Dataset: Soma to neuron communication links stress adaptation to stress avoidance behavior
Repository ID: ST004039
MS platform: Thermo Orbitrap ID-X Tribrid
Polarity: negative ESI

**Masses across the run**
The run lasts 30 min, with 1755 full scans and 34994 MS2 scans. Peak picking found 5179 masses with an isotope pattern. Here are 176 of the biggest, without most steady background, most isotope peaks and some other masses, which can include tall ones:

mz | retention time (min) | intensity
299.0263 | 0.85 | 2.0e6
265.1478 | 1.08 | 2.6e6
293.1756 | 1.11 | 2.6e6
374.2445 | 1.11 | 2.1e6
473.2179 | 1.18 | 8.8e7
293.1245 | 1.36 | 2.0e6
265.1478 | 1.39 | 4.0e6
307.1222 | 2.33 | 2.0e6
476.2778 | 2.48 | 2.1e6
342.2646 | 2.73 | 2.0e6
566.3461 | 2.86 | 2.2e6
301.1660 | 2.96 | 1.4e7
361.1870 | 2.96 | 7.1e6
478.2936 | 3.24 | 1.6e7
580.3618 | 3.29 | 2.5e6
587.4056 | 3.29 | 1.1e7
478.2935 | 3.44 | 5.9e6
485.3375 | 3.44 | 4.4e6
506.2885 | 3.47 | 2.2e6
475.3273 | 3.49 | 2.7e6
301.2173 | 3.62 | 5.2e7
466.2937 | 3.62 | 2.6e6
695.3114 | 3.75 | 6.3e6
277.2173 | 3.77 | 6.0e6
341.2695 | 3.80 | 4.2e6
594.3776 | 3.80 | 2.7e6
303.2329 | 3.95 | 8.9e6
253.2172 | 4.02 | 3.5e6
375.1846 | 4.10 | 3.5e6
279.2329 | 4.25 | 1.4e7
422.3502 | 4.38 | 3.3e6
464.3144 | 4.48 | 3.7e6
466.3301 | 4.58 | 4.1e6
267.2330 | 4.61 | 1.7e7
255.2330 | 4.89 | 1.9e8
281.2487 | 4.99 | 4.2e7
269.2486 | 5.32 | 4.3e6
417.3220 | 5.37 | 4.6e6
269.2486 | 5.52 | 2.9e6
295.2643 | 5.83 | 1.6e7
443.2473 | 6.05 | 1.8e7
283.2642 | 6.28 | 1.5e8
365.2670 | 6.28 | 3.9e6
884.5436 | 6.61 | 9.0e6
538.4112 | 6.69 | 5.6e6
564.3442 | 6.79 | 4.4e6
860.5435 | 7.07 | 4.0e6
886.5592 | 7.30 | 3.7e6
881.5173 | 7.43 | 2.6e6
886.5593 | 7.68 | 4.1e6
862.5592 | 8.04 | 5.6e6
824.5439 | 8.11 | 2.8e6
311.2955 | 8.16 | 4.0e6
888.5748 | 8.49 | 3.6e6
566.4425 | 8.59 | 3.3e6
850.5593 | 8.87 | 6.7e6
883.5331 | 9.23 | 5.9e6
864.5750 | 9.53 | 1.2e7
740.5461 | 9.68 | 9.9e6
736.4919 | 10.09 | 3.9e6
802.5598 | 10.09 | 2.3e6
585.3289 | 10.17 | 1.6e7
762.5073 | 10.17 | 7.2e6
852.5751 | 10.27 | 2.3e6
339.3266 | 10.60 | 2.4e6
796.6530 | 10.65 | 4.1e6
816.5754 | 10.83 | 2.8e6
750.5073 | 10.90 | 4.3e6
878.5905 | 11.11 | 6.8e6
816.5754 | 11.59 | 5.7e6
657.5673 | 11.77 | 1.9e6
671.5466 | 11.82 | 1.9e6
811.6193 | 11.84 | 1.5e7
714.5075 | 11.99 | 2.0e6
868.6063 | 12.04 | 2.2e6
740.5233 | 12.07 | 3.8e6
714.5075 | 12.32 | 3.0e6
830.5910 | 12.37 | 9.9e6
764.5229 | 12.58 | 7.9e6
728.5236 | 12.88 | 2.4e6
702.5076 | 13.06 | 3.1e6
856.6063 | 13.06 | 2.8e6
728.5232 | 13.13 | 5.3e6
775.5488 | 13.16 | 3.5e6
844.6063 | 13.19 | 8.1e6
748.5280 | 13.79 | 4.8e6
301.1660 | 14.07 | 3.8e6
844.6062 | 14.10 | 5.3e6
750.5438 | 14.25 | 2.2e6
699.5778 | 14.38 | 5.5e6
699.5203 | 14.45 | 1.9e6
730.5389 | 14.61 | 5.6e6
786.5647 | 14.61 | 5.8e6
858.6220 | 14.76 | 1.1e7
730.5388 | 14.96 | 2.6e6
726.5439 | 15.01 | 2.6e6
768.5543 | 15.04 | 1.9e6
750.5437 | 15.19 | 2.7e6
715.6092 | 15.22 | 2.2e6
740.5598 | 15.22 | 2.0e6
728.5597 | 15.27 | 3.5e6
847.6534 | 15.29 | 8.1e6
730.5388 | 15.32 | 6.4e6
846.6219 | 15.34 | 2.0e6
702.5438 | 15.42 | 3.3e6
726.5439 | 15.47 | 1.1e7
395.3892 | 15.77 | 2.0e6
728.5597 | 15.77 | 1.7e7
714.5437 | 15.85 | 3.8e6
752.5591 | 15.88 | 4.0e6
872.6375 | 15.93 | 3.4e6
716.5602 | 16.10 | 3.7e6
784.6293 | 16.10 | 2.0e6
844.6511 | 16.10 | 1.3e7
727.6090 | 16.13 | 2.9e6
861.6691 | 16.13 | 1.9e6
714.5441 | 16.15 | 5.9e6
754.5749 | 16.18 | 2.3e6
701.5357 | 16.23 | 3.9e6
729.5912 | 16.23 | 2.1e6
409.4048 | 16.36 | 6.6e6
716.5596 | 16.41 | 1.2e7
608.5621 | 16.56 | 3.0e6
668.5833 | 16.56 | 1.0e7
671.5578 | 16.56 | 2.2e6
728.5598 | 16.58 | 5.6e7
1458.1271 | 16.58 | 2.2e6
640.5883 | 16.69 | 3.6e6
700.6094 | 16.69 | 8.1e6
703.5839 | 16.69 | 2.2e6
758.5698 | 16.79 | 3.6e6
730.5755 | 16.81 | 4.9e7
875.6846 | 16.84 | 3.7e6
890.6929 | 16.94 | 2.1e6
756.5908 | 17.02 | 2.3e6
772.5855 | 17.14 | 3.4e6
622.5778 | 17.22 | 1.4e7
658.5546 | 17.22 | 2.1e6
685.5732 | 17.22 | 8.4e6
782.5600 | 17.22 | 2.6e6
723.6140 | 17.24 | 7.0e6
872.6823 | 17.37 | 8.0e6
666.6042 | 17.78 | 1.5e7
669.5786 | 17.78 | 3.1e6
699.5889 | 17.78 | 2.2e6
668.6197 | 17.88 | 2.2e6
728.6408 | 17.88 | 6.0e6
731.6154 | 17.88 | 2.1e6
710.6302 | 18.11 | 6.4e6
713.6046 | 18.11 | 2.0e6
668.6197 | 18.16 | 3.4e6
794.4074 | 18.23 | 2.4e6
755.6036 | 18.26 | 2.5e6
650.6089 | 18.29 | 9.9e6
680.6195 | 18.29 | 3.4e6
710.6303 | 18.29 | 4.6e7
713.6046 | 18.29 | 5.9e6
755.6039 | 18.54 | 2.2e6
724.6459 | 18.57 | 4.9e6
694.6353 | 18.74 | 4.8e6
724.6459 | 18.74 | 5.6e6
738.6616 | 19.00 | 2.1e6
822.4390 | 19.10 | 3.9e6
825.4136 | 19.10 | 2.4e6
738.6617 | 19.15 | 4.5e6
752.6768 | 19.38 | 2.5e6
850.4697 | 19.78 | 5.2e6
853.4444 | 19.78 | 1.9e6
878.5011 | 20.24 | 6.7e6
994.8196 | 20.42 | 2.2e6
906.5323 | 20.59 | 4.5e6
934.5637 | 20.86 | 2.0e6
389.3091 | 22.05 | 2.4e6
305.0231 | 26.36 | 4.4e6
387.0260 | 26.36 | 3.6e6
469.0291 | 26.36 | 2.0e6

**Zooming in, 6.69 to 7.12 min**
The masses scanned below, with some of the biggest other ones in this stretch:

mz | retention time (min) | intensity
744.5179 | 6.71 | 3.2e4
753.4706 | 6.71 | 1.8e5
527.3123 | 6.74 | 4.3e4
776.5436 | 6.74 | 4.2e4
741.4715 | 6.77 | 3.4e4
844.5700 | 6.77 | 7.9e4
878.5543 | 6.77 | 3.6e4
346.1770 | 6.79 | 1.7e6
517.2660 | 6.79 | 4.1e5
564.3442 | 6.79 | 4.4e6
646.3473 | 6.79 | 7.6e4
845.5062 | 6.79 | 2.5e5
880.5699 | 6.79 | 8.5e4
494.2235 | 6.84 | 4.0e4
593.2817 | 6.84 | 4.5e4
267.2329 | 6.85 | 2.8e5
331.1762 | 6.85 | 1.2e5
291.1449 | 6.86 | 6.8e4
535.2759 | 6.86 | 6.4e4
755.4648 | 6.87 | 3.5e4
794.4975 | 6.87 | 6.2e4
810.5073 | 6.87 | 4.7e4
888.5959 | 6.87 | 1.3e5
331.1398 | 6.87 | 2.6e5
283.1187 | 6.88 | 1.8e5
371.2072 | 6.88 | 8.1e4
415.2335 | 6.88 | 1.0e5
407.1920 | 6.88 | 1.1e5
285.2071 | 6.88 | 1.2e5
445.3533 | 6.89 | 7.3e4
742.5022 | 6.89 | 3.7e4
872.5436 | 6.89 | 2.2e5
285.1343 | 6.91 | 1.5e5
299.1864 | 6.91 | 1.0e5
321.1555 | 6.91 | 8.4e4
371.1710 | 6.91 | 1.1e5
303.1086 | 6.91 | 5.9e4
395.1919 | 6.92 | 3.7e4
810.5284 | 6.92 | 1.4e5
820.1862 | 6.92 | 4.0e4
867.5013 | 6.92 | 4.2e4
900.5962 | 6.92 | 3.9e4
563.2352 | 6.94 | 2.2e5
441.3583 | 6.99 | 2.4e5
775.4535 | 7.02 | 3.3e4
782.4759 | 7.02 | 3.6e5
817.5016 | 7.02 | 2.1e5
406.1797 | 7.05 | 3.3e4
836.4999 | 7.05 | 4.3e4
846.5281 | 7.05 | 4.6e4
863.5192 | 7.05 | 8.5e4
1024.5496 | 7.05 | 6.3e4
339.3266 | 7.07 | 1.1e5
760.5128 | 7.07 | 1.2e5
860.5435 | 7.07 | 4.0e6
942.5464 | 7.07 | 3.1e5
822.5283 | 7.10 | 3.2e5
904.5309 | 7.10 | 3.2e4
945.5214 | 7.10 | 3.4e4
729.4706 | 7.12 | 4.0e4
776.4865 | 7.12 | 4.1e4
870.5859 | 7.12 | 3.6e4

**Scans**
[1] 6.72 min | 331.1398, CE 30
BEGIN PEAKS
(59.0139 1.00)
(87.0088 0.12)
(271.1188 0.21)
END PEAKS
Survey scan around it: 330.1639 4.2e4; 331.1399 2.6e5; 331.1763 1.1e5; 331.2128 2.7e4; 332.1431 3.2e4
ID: Assigned ions: 271.1188 C13H19O6-, 87.0088 C3H3O3-, 59.0139 C2H3O2-. Ion formula C15H23O8-; adduct and structure open.

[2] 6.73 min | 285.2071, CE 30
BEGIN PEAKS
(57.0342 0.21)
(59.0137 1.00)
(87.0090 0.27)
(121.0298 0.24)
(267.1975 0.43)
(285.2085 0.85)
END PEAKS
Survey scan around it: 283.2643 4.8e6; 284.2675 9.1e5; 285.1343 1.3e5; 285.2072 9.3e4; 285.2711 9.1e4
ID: Fragments: 267.1975 C16H27O3-, 121.0298 C7H5O2-, 87.0090 C3H3O3-, 59.0137 C2H3O2-. Ion formula C16H29O4-; adduct and structure open.

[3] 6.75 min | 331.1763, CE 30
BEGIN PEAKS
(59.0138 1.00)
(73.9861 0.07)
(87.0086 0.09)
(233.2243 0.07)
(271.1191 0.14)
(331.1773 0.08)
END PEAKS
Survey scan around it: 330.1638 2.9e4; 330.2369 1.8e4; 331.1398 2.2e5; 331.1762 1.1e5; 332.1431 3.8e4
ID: Ion formula C16H27O7-; adduct and structure open.

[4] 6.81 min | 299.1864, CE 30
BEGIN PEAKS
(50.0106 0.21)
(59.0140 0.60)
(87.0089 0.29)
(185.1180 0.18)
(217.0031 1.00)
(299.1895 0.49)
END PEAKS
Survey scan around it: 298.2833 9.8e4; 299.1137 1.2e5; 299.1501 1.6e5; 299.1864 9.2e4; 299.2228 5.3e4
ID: Best ion formula, uncertain: C16H27O5-. This scan alone may not settle the call. The spectrum may be mixed.

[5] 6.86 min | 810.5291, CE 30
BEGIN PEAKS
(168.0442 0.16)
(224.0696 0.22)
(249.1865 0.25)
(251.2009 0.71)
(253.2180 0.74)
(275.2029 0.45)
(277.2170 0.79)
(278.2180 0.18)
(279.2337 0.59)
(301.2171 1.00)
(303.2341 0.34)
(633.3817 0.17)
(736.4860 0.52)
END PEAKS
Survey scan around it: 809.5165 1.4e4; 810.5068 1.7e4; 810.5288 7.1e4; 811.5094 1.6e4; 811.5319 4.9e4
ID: Fragments: 301.2171 C20H29O2-, 277.2170 C18H29O2-, 253.2180 C16H29O2-, 251.2009 C16H27O2-. Likely formula C42H74NO8P ([M+CH3COO]-, ion C44H77NO10P-). Class: Glycerophospholipids.

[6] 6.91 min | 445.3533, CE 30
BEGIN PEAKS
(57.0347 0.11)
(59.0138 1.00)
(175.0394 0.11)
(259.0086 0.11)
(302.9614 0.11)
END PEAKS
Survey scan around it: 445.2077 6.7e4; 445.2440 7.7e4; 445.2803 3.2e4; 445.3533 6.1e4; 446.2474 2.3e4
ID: Best ion formula, uncertain: C25H49O6-. This scan alone may not settle the call. The spectrum may be mixed.

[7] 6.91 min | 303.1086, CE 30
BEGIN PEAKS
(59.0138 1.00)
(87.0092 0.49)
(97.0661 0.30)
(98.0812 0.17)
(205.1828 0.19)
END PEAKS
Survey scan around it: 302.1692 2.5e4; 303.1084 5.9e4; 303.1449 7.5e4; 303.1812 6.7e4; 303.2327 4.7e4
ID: Assigned ions: 97.0661 C6H9O-, 87.0092 C3H3O3-, 59.0138 C2H3O2-. Best ion formula, uncertain: C13H19O8-. The spectrum may be mixed.

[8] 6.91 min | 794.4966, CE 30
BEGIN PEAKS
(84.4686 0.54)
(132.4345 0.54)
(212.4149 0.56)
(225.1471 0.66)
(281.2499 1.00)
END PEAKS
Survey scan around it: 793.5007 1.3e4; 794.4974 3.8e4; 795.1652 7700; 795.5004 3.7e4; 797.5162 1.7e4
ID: Best ion formula, uncertain: C43H73NO10P-. This scan alone may not settle the call. Some main peaks are unassigned, so the spectrum may be mixed.

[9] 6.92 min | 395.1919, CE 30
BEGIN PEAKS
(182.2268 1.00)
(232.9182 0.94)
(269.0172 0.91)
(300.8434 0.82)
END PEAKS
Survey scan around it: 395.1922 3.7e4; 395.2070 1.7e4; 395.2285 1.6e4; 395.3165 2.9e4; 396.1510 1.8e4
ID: Best ion formula, uncertain: C17H31O10-. This ion alone may not settle the call. Some main peaks are unassigned, so the spectrum may be mixed. The spectrum may be mixed.

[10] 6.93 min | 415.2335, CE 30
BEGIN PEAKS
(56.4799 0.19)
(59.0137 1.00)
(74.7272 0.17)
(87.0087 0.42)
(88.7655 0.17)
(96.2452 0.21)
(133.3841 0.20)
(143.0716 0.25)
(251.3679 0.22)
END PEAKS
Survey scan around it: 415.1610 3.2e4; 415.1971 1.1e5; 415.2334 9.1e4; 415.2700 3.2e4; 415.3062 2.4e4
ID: Peaks explained: 143.0716 C7H11O3-, 87.0087 C3H3O3-, 59.0137 C2H3O2-. Ion formula C21H35O8-; adduct and structure open. The spectrum may be mixed.

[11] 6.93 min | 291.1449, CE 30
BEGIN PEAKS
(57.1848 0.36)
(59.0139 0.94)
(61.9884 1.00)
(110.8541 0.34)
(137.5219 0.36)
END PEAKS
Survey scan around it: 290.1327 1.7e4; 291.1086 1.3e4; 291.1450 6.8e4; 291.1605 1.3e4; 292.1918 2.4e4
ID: Ion formula C13H23O7-; adduct and structure open. This ion alone may not settle the call. Some main peaks are unassigned, so the spectrum may be mixed.

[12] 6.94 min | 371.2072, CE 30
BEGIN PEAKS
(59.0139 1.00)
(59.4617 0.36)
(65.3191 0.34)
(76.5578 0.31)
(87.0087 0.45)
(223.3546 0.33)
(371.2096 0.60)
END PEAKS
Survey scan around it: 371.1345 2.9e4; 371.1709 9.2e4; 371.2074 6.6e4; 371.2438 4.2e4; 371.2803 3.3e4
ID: Assigned ions: 87.0087 C3H3O3-, 59.0139 C2H3O2-. Best ion formula, uncertain: C19H31O7-. The spectrum may be mixed.

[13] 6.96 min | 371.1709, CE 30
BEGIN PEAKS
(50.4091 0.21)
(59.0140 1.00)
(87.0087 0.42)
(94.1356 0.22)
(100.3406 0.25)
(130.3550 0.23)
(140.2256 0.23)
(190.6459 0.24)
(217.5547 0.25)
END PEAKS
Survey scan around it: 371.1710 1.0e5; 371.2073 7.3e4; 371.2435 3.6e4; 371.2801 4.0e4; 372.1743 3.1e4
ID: Assigned ions: 87.0087 C3H3O3-, 59.0140 C2H3O2-. Ion formula C18H27O8-; adduct and structure open. The spectrum may be mixed.

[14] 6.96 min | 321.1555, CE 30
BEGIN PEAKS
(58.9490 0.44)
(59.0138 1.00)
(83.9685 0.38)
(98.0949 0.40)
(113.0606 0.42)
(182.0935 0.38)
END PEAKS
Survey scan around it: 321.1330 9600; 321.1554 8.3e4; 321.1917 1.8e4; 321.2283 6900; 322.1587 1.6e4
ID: Best ion formula, uncertain: C14H25O8-. This scan alone may not settle the call.

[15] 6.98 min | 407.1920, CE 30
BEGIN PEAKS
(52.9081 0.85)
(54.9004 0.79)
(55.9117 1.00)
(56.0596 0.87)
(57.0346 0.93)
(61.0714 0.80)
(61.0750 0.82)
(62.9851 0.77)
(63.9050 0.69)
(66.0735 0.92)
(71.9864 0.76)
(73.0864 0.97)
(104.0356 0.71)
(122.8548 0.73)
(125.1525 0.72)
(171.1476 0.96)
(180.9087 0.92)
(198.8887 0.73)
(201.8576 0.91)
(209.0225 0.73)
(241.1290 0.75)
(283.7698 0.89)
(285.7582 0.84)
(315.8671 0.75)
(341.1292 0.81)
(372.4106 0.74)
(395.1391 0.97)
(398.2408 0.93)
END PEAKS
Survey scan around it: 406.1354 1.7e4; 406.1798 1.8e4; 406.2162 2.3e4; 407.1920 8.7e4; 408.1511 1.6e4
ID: Best ion formula, uncertain: C18H31O10-. This scan alone may not settle the call. Some main peaks are unassigned, so the spectrum may be mixed.

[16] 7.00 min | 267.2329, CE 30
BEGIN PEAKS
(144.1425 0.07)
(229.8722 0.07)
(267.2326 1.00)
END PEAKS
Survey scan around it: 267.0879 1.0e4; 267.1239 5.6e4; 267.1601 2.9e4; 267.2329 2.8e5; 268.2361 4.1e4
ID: Ion formula C17H31O2-; adduct and structure open. This scan alone may not settle the call.

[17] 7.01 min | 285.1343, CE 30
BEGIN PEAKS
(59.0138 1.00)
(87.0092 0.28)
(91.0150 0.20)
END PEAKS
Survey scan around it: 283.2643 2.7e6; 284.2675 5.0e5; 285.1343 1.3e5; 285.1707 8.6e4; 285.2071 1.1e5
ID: Fragments: 87.0092 C3H3O3-, 59.0138 C2H3O2-. Best ion formula, uncertain: C14H21O6-. The spectrum may be mixed.

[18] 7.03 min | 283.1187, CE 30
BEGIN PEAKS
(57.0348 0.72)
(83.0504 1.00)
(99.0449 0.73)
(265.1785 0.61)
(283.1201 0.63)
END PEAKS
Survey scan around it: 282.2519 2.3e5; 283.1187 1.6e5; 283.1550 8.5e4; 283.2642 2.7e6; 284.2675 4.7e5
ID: Fragments: 99.0449 C5H7O2-, 83.0504 C5H7O-, 57.0348 C3H5O-. Best ion formula, uncertain: C14H19O6-. The spectrum may be mixed.

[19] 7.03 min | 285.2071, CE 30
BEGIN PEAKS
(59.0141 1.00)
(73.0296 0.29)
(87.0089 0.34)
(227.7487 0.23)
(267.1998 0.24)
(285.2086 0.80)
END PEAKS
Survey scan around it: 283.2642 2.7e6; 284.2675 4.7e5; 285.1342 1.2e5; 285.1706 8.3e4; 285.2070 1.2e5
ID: Peaks explained: 87.0089 C3H3O3-, 73.0296 C3H5O2-, 59.0141 C2H3O2-. Likely formula C16H30O4 ([M-H]-, ion C16H29O4-). The spectrum may be mixed.

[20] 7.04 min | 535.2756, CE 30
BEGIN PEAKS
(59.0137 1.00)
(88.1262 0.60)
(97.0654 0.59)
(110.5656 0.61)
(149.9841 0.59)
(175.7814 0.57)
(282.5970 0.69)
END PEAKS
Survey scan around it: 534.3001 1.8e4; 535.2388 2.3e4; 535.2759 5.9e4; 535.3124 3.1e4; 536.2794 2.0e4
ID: Best ion formula, uncertain: C25H43O12-. This ion alone may not settle the call. Some main peaks are unassigned, so the spectrum may be mixed.

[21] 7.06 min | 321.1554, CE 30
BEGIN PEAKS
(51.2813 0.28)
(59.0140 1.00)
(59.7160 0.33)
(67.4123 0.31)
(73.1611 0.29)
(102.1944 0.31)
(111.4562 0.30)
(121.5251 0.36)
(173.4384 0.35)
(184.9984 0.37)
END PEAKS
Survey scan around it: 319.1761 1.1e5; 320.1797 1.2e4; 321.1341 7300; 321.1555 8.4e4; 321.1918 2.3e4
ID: Best ion formula, uncertain: C14H25O8-. This scan alone may not settle the call. Some main peaks are unassigned, so the spectrum may be mixed.

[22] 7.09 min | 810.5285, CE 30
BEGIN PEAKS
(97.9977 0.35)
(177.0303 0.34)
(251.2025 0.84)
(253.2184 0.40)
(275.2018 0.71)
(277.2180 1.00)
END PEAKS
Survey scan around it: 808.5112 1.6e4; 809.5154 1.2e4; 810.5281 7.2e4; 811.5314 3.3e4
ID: Assigned product ions: 277.2180 C18H29O2-, 275.2018 C18H27O2-, 253.2184 C16H29O2-, 251.2025 C16H27O2-. Ion formula C44H77NO10P-; adduct and structure open.

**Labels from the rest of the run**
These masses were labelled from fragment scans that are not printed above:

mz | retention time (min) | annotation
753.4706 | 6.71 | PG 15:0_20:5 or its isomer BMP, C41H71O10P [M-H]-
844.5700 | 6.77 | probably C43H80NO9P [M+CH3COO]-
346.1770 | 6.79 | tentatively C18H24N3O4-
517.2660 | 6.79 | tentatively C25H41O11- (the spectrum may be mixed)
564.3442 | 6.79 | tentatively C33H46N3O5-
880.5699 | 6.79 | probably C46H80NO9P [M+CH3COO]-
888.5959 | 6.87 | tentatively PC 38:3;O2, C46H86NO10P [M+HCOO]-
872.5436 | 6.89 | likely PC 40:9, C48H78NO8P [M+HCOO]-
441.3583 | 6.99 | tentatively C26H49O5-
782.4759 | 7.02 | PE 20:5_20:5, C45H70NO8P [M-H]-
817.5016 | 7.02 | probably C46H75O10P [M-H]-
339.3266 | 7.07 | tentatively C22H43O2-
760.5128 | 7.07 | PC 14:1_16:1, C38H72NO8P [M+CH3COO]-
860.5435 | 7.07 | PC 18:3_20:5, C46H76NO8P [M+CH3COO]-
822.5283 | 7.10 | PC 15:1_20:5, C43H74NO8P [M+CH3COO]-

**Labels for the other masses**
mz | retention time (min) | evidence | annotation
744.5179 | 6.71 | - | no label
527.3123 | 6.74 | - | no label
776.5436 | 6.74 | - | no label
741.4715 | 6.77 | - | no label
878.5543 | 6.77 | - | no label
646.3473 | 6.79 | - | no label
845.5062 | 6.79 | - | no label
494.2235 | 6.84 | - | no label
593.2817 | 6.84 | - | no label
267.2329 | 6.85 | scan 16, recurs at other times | probably C17H31O2- (perhaps background, or a peak's tail)
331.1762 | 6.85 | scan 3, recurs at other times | C16H27O7- (perhaps background, or a peak's tail)
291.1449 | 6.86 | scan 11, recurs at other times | probably C13H23O7- (the spectrum may be mixed) (perhaps background, or a peak's tail)
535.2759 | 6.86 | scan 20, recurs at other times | tentatively C25H43O12- (the spectrum may be mixed) (perhaps background, or a peak's tail)
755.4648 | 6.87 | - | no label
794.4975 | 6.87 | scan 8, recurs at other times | tentatively C43H73NO10P- (the spectrum may be mixed) (perhaps background, or a peak's tail)
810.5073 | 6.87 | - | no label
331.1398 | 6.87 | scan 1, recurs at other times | C15H23O8- (perhaps background, or a peak's tail)
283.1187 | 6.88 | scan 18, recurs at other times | tentatively C14H19O6- (the spectrum may be mixed) (perhaps background, or a peak's tail)
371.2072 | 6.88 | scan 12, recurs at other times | tentatively C19H31O7- (the spectrum may be mixed) (perhaps background, or a peak's tail)
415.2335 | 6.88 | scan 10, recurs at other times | C21H35O8- (the spectrum may be mixed) (perhaps background, or a peak's tail)
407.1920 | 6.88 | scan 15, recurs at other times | tentatively C18H31O10- (the spectrum may be mixed) (perhaps background, or a peak's tail)
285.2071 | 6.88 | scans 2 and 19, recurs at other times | probably C16H30O4 [M-H]- (the spectrum may be mixed) (perhaps background, or a peak's tail)
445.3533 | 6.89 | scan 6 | tentatively C25H49O6- (the spectrum may be mixed)
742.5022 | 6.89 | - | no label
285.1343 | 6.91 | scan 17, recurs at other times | tentatively C14H21O6- (the spectrum may be mixed) (perhaps background, or a peak's tail)
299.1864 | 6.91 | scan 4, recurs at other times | tentatively C16H27O5- (the spectrum may be mixed) (perhaps background, or a peak's tail)
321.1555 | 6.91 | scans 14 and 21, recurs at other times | tentatively C14H25O8- (perhaps background, or a peak's tail)
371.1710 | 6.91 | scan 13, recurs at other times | probably C18H27O8- (the spectrum may be mixed) (perhaps background, or a peak's tail)
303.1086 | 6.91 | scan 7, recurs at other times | tentatively C13H19O8- (the spectrum may be mixed) (perhaps background, or a peak's tail)
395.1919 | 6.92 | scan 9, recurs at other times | tentatively C17H31O10- (the spectrum may be mixed) (perhaps background, or a peak's tail)
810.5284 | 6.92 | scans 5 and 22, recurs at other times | probably C42H74NO8P [M+CH3COO]- (perhaps background, or a peak's tail)
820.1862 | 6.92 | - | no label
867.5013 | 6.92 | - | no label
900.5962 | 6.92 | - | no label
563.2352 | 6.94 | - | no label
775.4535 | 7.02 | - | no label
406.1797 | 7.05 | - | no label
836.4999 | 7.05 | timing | probably [M+Cl]- of the molecule that gives 860.5435 (PC 18:3_20:5)
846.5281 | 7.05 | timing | probably [M+HCOO]- of the molecule that gives 860.5435 (PC 18:3_20:5)
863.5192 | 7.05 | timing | probably [M+NO3]- of the molecule that gives 860.5435 (PC 18:3_20:5)
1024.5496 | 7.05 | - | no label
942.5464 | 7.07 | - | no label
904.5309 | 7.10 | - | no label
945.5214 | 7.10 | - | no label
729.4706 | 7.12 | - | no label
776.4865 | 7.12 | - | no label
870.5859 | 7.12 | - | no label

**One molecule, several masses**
- At 7.07 min, 4 masses probably come from one molecule, PC 18:3_20:5 (C46H76NO8P): 860.5435 [M+CH3COO]-, 846.5281 [M+HCOO]-, 836.4999 [M+Cl]- and 863.5192 [M+NO3]-.